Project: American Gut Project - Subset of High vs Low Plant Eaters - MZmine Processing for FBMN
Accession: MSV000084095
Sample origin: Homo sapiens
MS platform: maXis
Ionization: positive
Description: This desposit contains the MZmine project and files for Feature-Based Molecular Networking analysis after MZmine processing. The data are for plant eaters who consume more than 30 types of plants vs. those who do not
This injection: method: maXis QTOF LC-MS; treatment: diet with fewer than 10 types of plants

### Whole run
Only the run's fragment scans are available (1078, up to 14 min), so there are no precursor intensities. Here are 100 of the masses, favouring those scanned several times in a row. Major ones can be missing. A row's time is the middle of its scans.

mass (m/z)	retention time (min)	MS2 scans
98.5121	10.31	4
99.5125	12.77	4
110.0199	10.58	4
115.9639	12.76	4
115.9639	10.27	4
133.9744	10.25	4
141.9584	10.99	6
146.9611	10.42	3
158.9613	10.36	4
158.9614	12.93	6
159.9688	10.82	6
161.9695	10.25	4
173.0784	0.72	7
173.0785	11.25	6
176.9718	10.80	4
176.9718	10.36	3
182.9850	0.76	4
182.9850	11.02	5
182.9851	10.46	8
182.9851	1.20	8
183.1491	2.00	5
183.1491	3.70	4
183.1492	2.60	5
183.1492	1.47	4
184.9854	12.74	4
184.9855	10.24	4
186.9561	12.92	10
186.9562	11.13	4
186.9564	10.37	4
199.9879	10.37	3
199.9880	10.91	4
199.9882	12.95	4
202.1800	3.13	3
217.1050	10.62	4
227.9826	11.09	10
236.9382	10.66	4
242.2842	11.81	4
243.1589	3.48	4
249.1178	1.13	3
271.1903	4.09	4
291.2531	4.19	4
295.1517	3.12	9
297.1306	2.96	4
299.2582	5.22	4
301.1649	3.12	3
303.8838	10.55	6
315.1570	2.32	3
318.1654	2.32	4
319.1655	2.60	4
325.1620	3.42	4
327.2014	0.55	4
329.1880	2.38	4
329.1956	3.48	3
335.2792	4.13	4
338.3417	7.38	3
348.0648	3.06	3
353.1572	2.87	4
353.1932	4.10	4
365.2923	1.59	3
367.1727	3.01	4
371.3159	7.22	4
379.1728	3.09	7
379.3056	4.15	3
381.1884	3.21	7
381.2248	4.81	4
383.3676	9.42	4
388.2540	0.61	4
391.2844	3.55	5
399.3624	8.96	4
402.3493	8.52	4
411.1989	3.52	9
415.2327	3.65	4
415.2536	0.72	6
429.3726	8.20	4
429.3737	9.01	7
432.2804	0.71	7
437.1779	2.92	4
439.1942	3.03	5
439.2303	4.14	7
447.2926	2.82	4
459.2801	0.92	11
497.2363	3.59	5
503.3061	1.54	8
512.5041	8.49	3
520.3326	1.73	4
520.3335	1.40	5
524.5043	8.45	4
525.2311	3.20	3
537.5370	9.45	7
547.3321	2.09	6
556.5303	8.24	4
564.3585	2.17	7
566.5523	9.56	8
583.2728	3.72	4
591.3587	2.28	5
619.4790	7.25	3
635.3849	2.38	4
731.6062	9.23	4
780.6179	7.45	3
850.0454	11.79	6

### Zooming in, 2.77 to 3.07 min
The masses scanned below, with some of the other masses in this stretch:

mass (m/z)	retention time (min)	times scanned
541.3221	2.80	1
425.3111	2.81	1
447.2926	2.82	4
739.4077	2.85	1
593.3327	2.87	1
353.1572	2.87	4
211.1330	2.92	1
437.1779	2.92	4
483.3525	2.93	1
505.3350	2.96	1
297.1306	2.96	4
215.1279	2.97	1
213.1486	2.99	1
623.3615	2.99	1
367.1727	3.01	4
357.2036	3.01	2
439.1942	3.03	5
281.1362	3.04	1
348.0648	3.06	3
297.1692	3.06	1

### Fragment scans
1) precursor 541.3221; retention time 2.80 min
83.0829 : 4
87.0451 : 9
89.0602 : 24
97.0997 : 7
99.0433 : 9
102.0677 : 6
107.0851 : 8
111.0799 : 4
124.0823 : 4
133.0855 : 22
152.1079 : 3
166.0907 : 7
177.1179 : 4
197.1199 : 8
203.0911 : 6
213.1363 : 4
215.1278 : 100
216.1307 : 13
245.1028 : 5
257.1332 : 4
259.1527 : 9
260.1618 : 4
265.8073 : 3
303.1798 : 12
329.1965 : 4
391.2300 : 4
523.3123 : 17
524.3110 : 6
Ion formula probably C25H49O12+.
Peaks:
523.3123: C25H47O11+ (loss of H2O)
303.1798: C15H27O6+
259.1527: C13H23O5+
257.1332: C20H17+
245.1028: C11H17O6+
215.1278: C11H19O4+
203.0911: C9H15O5+
133.0855: C6H13O3+
107.0851: C8H11+
99.0433: C5H7O2+
89.0602: C4H9O2+
Structure candidates for C25H48O12 [M+H]+, most likely first:
O=C(O)CCCCCCCC(=O)OCCOCCOCCOCCOCCOCCOCCOCCO (in silico) 0.17
something else 0.83

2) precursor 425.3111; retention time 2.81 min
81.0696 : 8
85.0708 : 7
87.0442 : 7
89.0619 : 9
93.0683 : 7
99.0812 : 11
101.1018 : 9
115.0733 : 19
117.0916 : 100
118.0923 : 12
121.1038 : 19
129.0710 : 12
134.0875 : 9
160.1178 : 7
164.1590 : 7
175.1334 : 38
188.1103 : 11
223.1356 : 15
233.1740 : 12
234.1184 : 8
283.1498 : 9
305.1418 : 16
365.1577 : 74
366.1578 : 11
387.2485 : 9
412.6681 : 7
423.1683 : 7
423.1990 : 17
[M+H]+ of C21H44O8; best candidate, uncertain: PPG (7), CC(O)COC(C)COC(C)COC(C)COC(C)COC(C)COC(C)CO.

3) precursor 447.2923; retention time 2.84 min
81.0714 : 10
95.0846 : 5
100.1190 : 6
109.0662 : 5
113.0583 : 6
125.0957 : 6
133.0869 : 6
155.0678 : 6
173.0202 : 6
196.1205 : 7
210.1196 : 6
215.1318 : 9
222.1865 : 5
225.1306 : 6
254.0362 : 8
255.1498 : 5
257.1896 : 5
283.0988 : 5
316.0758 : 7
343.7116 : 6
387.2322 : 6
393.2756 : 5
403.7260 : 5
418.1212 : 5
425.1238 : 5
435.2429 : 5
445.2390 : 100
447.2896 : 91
Elutes with scan 2, and together they fit one molecule, C21H44O8, as [M+H]+ there and [M+Na]+ here. The ion is then C21H44NaO8+.

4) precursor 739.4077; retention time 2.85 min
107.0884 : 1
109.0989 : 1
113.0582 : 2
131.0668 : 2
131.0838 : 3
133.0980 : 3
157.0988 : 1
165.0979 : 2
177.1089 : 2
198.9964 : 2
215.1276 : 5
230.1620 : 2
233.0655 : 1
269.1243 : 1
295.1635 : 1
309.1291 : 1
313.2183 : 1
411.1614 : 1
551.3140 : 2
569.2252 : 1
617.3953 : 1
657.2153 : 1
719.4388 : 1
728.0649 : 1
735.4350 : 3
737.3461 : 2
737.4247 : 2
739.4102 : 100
Ion formula probably C33H64NaO16+. This ion alone may not settle the call.

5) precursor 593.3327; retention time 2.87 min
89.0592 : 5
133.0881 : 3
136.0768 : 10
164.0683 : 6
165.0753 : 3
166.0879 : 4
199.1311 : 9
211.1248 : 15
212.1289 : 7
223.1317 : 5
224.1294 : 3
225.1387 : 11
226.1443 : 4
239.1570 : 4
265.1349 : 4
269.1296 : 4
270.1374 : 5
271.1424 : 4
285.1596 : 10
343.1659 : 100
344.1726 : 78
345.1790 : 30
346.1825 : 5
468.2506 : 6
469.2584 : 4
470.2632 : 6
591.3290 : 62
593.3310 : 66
Likely formula C33H44N4O6 ([M+H]+, ion C33H45N4O6+). Likely class: Tetrapyrroles and derivatives.
Peaks:
470.2632: C26H36N3O5+
469.2584: C28H37O6+
345.1790: C19H25N2O4+
344.1726: C19H24N2O4+•
343.1659: C19H23N2O4+
285.1596: C17H21N2O2+
271.1424: C16H19N2O2+
269.1296: C16H17N2O2+
225.1387: C15H17N2+
223.1317: C13H19O3+
Structure candidates for C33H44N4O6 [M+H]+, most likely first:
CCC1=C(C)C(=O)NC1CC1=NC(=Cc2[nH]c(CC3NC(=O)C(CC)C3C)c(C)c2CCC(=O)O)C(CCC(=O)O)=C1C (in silico) 0.12
CCC=C(C)C(Cc1[nH]c(C=C2N=C(CC3NC(=O)C(C)=C3CC)C(C)=C2CCC(=O)O)c(CCC(=O)O)c1C)NC=O 0.04
something else 0.84

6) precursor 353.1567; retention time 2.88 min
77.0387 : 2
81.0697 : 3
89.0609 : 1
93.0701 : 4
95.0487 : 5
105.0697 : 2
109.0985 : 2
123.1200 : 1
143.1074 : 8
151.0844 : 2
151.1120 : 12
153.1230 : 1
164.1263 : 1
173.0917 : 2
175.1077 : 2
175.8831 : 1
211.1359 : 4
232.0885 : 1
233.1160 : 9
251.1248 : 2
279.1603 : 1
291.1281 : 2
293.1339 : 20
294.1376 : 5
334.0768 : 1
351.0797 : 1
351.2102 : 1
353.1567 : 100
Ion formula probably C16H26NaO7+.
Peaks:
353.1567: C16H26NaO7+ precursor
293.1339: C14H22NaO5+ (loss of C2H4O2)
279.1603: C16H23O4+
251.1248: C12H20NaO4+
151.1120: C10H15O+
143.1074: C8H15O2+
105.0697: C8H9+
95.0487: C6H7O+
93.0701: C7H9+
81.0697: C6H9+
77.0387: C6H5+

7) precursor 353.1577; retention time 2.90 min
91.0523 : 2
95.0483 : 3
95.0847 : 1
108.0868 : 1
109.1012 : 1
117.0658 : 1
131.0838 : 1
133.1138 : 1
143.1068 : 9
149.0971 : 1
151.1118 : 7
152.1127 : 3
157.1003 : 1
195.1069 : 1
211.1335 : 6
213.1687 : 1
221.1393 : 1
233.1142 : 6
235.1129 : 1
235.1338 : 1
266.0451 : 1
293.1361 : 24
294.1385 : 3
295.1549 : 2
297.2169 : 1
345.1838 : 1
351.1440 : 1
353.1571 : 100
Likely formula C16H26O7 ([M+Na]+, ion C16H26NaO7+).
Peaks:
353.1571: C16H26NaO7+ precursor
295.1549: C16H23O5+
293.1361: C14H22NaO5+ (loss of C2H4O2)
235.1338: C14H19O3+
233.1142: C12H18NaO3+
211.1335: C12H19O3+
151.1118: C10H15O+
143.1068: C8H15O2+
109.1012: C8H13+
95.0483: C6H7O+

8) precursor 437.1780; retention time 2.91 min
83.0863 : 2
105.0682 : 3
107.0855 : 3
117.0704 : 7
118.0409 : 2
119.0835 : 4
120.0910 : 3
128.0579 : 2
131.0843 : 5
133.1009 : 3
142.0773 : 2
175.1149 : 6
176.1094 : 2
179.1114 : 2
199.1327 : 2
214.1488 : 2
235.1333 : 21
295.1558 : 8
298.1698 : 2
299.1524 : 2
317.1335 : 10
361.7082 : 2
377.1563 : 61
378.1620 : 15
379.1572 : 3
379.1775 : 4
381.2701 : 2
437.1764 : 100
Likely formula C20H30O9 ([M+Na]+, ion C20H30NaO9+). Likely class: Carboxylic acids and derivatives.
Peaks:
437.1764: C20H30NaO9+ precursor
377.1563: C18H26NaO7+ (loss of C2H4O2)
235.1333: C14H19O3+
133.1009: C10H13+
117.0704: C9H9+
107.0855: C8H11+
Structure candidates for C20H30O9 [M+Na]+, most likely first:
C=C(CCOC(C)=O)CC1CC(OC(C)=O)C(OC(C)=O)C(CCOC(C)=O)O1 0.11
CC(=O)OC(C)CC(CC(CC1CC2CC(CC(=O)O2)O1)OC(C)=O)OC(C)=O (in silico) 0.09
CC(=O)OC(C)CC(CC(CC1CC(OC(C)=O)C=CO1)OC(C)=O)OC(C)=O (in silico) 0.05
C=CC(CC(COC(C)=O)OC(C)=O)OC(C=C)CC(COC(C)=O)OC(C)=O 0.04
something else 0.71

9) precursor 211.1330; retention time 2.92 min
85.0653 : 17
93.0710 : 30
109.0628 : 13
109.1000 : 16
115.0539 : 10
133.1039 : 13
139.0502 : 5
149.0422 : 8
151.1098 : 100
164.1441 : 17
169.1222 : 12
Likely formula C12H18O3 ([M+H]+, ion C12H19O3+). Much of the strong signal is not assigned to this ion.

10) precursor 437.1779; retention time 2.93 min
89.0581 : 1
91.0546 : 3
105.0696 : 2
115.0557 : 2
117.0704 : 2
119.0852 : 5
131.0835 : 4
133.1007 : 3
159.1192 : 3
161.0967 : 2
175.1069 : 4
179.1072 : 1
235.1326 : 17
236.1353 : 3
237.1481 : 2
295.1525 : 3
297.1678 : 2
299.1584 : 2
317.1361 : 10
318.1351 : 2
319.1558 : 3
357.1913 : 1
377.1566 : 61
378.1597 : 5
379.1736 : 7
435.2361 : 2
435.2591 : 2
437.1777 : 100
Likely formula C20H30O9 ([M+Na]+, ion C20H30NaO9+). Likely class: Carboxylic acids and derivatives.
Peaks:
437.1777: C20H30NaO9+ precursor
377.1566: C18H26NaO7+ (loss of C2H4O2)
235.1326: C14H19O3+
133.1007: C10H13+
119.0852: C9H11+
91.0546: C7H7+
Structure candidates for C20H30O9 [M+Na]+, most likely first:
C=C(CCOC(C)=O)CC1CC(OC(C)=O)C(OC(C)=O)C(CCOC(C)=O)O1 0.11
CC(=O)OC(C)CC(CC(CC1CC2CC(CC(=O)O2)O1)OC(C)=O)OC(C)=O (in silico) 0.09
CC(=O)OC(C)CC(CC(CC1CC(OC(C)=O)C=CO1)OC(C)=O)OC(C)=O (in silico) 0.05
C=CC(CC(COC(C)=O)OC(C)=O)OC(C=C)CC(COC(C)=O)OC(C)=O 0.04
something else 0.71

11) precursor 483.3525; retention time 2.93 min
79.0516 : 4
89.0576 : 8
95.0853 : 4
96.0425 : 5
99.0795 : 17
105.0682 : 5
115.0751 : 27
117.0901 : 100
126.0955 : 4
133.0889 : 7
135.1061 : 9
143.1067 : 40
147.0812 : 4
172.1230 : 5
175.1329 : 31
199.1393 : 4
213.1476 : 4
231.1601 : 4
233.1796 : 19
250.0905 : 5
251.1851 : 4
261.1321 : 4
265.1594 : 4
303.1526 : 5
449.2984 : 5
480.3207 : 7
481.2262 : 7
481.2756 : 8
Likely PPG (8), CC(O)COC(C)COC(C)COC(C)COC(C)COC(C)COC(C)COC(C)CO (C24H50O9, [M+H]+). Likely class: Organooxygen compounds.
Peaks:
261.1321: C12H21O6+
251.1851: C12H27O5+
231.1601: C12H23O4+
213.1476: C12H21O3+
175.1329: C9H19O3+
143.1067: C8H15O2+
117.0901: C6H13O2+
115.0751: C6H11O2+
99.0795: C6H11O+
Structure candidates for C24H50O9 [M+H]+, most likely first:
PPG (8), CC(O)COC(C)COC(C)COC(C)COC(C)COC(C)COC(C)COC(C)CO 0.83
CC(O)COC(C)COC(C)COC(C)COCC(C)OCC(C)OCC(C)OCC(C)O 0.03
something else 0.14

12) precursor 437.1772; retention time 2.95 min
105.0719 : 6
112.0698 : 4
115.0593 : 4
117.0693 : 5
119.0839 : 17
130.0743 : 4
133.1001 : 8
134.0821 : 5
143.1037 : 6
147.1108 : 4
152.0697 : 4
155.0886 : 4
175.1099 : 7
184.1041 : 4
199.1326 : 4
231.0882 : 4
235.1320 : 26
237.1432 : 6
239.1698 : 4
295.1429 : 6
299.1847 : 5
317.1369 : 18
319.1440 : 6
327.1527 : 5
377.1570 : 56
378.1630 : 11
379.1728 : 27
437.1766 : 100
Ion formula probably C20H30NaO9+.
Peaks:
437.1766: C20H30NaO9+ precursor
377.1570: C18H26NaO7+ (loss of C2H4O2)
299.1847: C16H27O5+
235.1320: C14H19O3+
199.1326: C11H19O3+
175.1099: C10H16NaO+
133.1001: C10H13+
117.0693: C9H9+

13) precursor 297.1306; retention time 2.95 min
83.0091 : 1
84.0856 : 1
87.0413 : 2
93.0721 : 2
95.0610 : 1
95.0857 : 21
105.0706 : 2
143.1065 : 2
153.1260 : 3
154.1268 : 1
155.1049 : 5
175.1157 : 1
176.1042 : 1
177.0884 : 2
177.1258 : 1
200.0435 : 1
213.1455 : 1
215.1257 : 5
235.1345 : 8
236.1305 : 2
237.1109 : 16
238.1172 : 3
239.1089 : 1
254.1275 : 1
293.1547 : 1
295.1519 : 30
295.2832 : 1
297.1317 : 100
Likely formula C13H22O6 ([M+Na]+, ion C13H22NaO6+). Likely class: Carboxylic acids and derivatives.
Peaks:
297.1317: C13H22NaO6+ precursor
215.1257: C9H20NaO4+ (loss of C4H2O2)
213.1455: C10H22NaO3+ (loss of C3O3)
177.1258: C10H18NaO+
177.0884: C9H14NaO2+
155.1049: C7H16NaO2+
143.1065: C8H15O2+
105.0706: C8H9+
95.0857: C7H11+
Structure candidates for C13H22O6 [M+Na]+, most likely first:
2,2-bis(acetyloxymethyl)pentyl acetate, CCCC(COC(C)=O)(COC(C)=O)COC(C)=O 0.24
CCCCC(OC(C)=O)C(COC(C)=O)OC(C)=O (in silico) 0.04
4,7-diacetyloxyheptyl acetate, CC(=O)OCCCC(CCCOC(C)=O)OC(C)=O 0.04
(3,5-diacetyloxy-2,4-dimethylpentyl) acetate, CC(=O)OCC(C)C(OC(C)=O)C(C)COC(C)=O 0.03
something else 0.65

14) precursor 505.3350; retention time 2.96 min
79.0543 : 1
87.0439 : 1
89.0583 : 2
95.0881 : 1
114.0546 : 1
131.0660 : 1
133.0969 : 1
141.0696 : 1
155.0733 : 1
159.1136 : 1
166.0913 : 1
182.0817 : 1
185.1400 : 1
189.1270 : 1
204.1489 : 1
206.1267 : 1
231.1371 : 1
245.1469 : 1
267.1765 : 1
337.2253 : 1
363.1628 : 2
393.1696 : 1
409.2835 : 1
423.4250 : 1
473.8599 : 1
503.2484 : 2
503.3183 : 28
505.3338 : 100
Comes out with scan 11, and together they fit one molecule, C24H50O9, as [M+H]+ there and [M+Na]+ here. The ion is then C24H50NaO9+.

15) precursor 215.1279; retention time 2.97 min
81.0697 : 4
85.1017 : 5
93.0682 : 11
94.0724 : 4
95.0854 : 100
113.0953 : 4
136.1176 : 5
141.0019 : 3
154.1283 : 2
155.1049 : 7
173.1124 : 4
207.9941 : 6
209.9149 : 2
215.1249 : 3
Likely formula C11H18O4 ([M+H]+, ion C11H19O4+). This scan alone may not settle the call.
Peaks:
113.0953: C7H13O+
95.0854: C7H11+
85.1017: C6H13+
Structure candidates for C11H18O4 [M+H]+, most likely first:
[2-(acetyloxymethyl)cyclopentyl]methyl acetate, CC(=O)OCC1CCCC1COC(C)=O 0.09
[1-(acetyloxymethyl)cyclopentyl]methyl acetate, CC(=O)OCC1(COC(C)=O)CCCC1 0.05
[(1R,2R)-2-acetyloxycycloheptyl] acetate, CC(=O)OC1CCCCCC1OC(C)=O 0.03
something else 0.83

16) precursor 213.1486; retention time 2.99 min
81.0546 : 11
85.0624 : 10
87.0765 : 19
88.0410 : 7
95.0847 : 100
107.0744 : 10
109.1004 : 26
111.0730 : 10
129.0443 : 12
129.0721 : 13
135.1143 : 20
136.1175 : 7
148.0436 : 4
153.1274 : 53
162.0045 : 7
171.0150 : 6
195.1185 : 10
The ion is C12H21O3+.
Peaks:
153.1274: C10H17O+ (loss of C2H4O2)
109.1004: C8H13+
95.0847: C7H11+
Structure candidates for C12H20O3 [M+H]+, most likely first:
CC(=O)OC1CC2(C)CCC1C(C)(C)O2 0.09
2-Acetoxy-1,8-cineole, (+)-endo-, CC(=O)OC1CC2CCC1(C)OC2(C)C 0.09
[(1R,3R)-3-acetyl-2,2,3-trimethylcyclopentyl] acetate, CC(=O)OC1CCC(C)(C(C)=O)C1(C)C 0.06
something else 0.76

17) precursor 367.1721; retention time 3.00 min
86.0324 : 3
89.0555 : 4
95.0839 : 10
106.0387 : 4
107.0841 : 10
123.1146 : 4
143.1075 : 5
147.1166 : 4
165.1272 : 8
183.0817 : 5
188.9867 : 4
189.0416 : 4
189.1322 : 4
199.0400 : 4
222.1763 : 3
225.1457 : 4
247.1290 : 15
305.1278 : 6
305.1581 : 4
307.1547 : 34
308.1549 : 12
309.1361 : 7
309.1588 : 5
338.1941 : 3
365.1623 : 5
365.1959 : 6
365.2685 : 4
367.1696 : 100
Fragments with one fitting formula: 147.1166 C11H15+. No formula scored well. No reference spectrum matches.

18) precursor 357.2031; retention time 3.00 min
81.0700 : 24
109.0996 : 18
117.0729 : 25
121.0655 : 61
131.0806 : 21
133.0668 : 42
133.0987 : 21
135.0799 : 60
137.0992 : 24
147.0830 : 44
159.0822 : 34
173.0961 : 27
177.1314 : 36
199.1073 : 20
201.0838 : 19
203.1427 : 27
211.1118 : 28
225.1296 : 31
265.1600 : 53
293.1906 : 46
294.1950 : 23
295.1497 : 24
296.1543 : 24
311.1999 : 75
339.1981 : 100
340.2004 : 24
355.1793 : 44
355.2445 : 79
Ion formula probably C17H29N2O6+. This spectrum alone may not be enough to confirm it. Much of the strong signal is not assigned to this ion.

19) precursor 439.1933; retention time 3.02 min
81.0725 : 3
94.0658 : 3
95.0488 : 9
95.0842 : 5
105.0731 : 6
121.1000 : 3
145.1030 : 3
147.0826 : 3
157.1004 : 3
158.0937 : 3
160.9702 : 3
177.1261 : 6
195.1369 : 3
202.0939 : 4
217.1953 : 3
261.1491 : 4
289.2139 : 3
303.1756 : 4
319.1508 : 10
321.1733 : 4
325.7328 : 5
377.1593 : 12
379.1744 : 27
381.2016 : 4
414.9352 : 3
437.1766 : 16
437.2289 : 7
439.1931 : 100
Ion formula probably C20H32NaO9+.

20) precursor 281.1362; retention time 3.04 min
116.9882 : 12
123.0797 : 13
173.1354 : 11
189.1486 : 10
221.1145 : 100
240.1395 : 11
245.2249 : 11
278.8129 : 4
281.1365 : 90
Ion formula probably C13H22NaO5+.
Peaks:
281.1365: C13H22NaO5+ precursor
221.1145: C11H18NaO3+ (loss of C2H4O2)
189.1486: C10H21O3+ (loss of C3HNaO2)
123.0797: C8H11O+

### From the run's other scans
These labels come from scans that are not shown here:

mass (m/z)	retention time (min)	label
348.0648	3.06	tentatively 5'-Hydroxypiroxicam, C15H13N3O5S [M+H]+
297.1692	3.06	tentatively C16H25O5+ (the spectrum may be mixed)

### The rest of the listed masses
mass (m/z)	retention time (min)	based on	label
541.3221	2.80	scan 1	tentatively C25H49O12+
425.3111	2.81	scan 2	tentatively PPG (7), C21H44O8 [M+H]+, usually a lab contaminant
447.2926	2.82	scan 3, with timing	probably [M+Na]+ of the molecule that gives 425.3111 (tentatively PPG (7)), usually a lab contaminant
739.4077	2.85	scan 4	tentatively C33H64NaO16+
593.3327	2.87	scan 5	probably C33H44N4O6 [M+H]+
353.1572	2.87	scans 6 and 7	probably C16H26O7 [M+Na]+
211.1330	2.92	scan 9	probably C12H18O3 [M+H]+ (the spectrum may be mixed)
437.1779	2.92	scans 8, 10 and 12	probably C20H30O9 [M+Na]+
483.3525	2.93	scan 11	likely PPG (8), C24H50O9 [M+H]+, usually a lab contaminant
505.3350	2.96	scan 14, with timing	probably [M+Na]+ of the molecule that gives 483.3525 (likely PPG (8)), usually a lab contaminant
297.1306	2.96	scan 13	probably C13H22O6 [M+Na]+
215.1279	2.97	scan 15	probably C11H18O4 [M+H]+
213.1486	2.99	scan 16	C12H21O3+
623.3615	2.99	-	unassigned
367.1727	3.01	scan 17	unassigned
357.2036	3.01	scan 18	tentatively C17H29N2O6+ (the spectrum may be mixed)
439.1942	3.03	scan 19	tentatively C20H32NaO9+
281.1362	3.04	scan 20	tentatively C13H22NaO5+

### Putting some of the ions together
- At 2.81 min, 2 masses probably come from one molecule, tentatively PPG (7) (C21H44O8), usually a lab contaminant: 425.3111 [M+H]+ and 447.2926 [M+Na]+.
- At 2.93 min, 2 masses probably come from one molecule, likely PPG (8) (C24H50O9), usually a lab contaminant: 483.3525 [M+H]+ and 505.3350 [M+Na]+.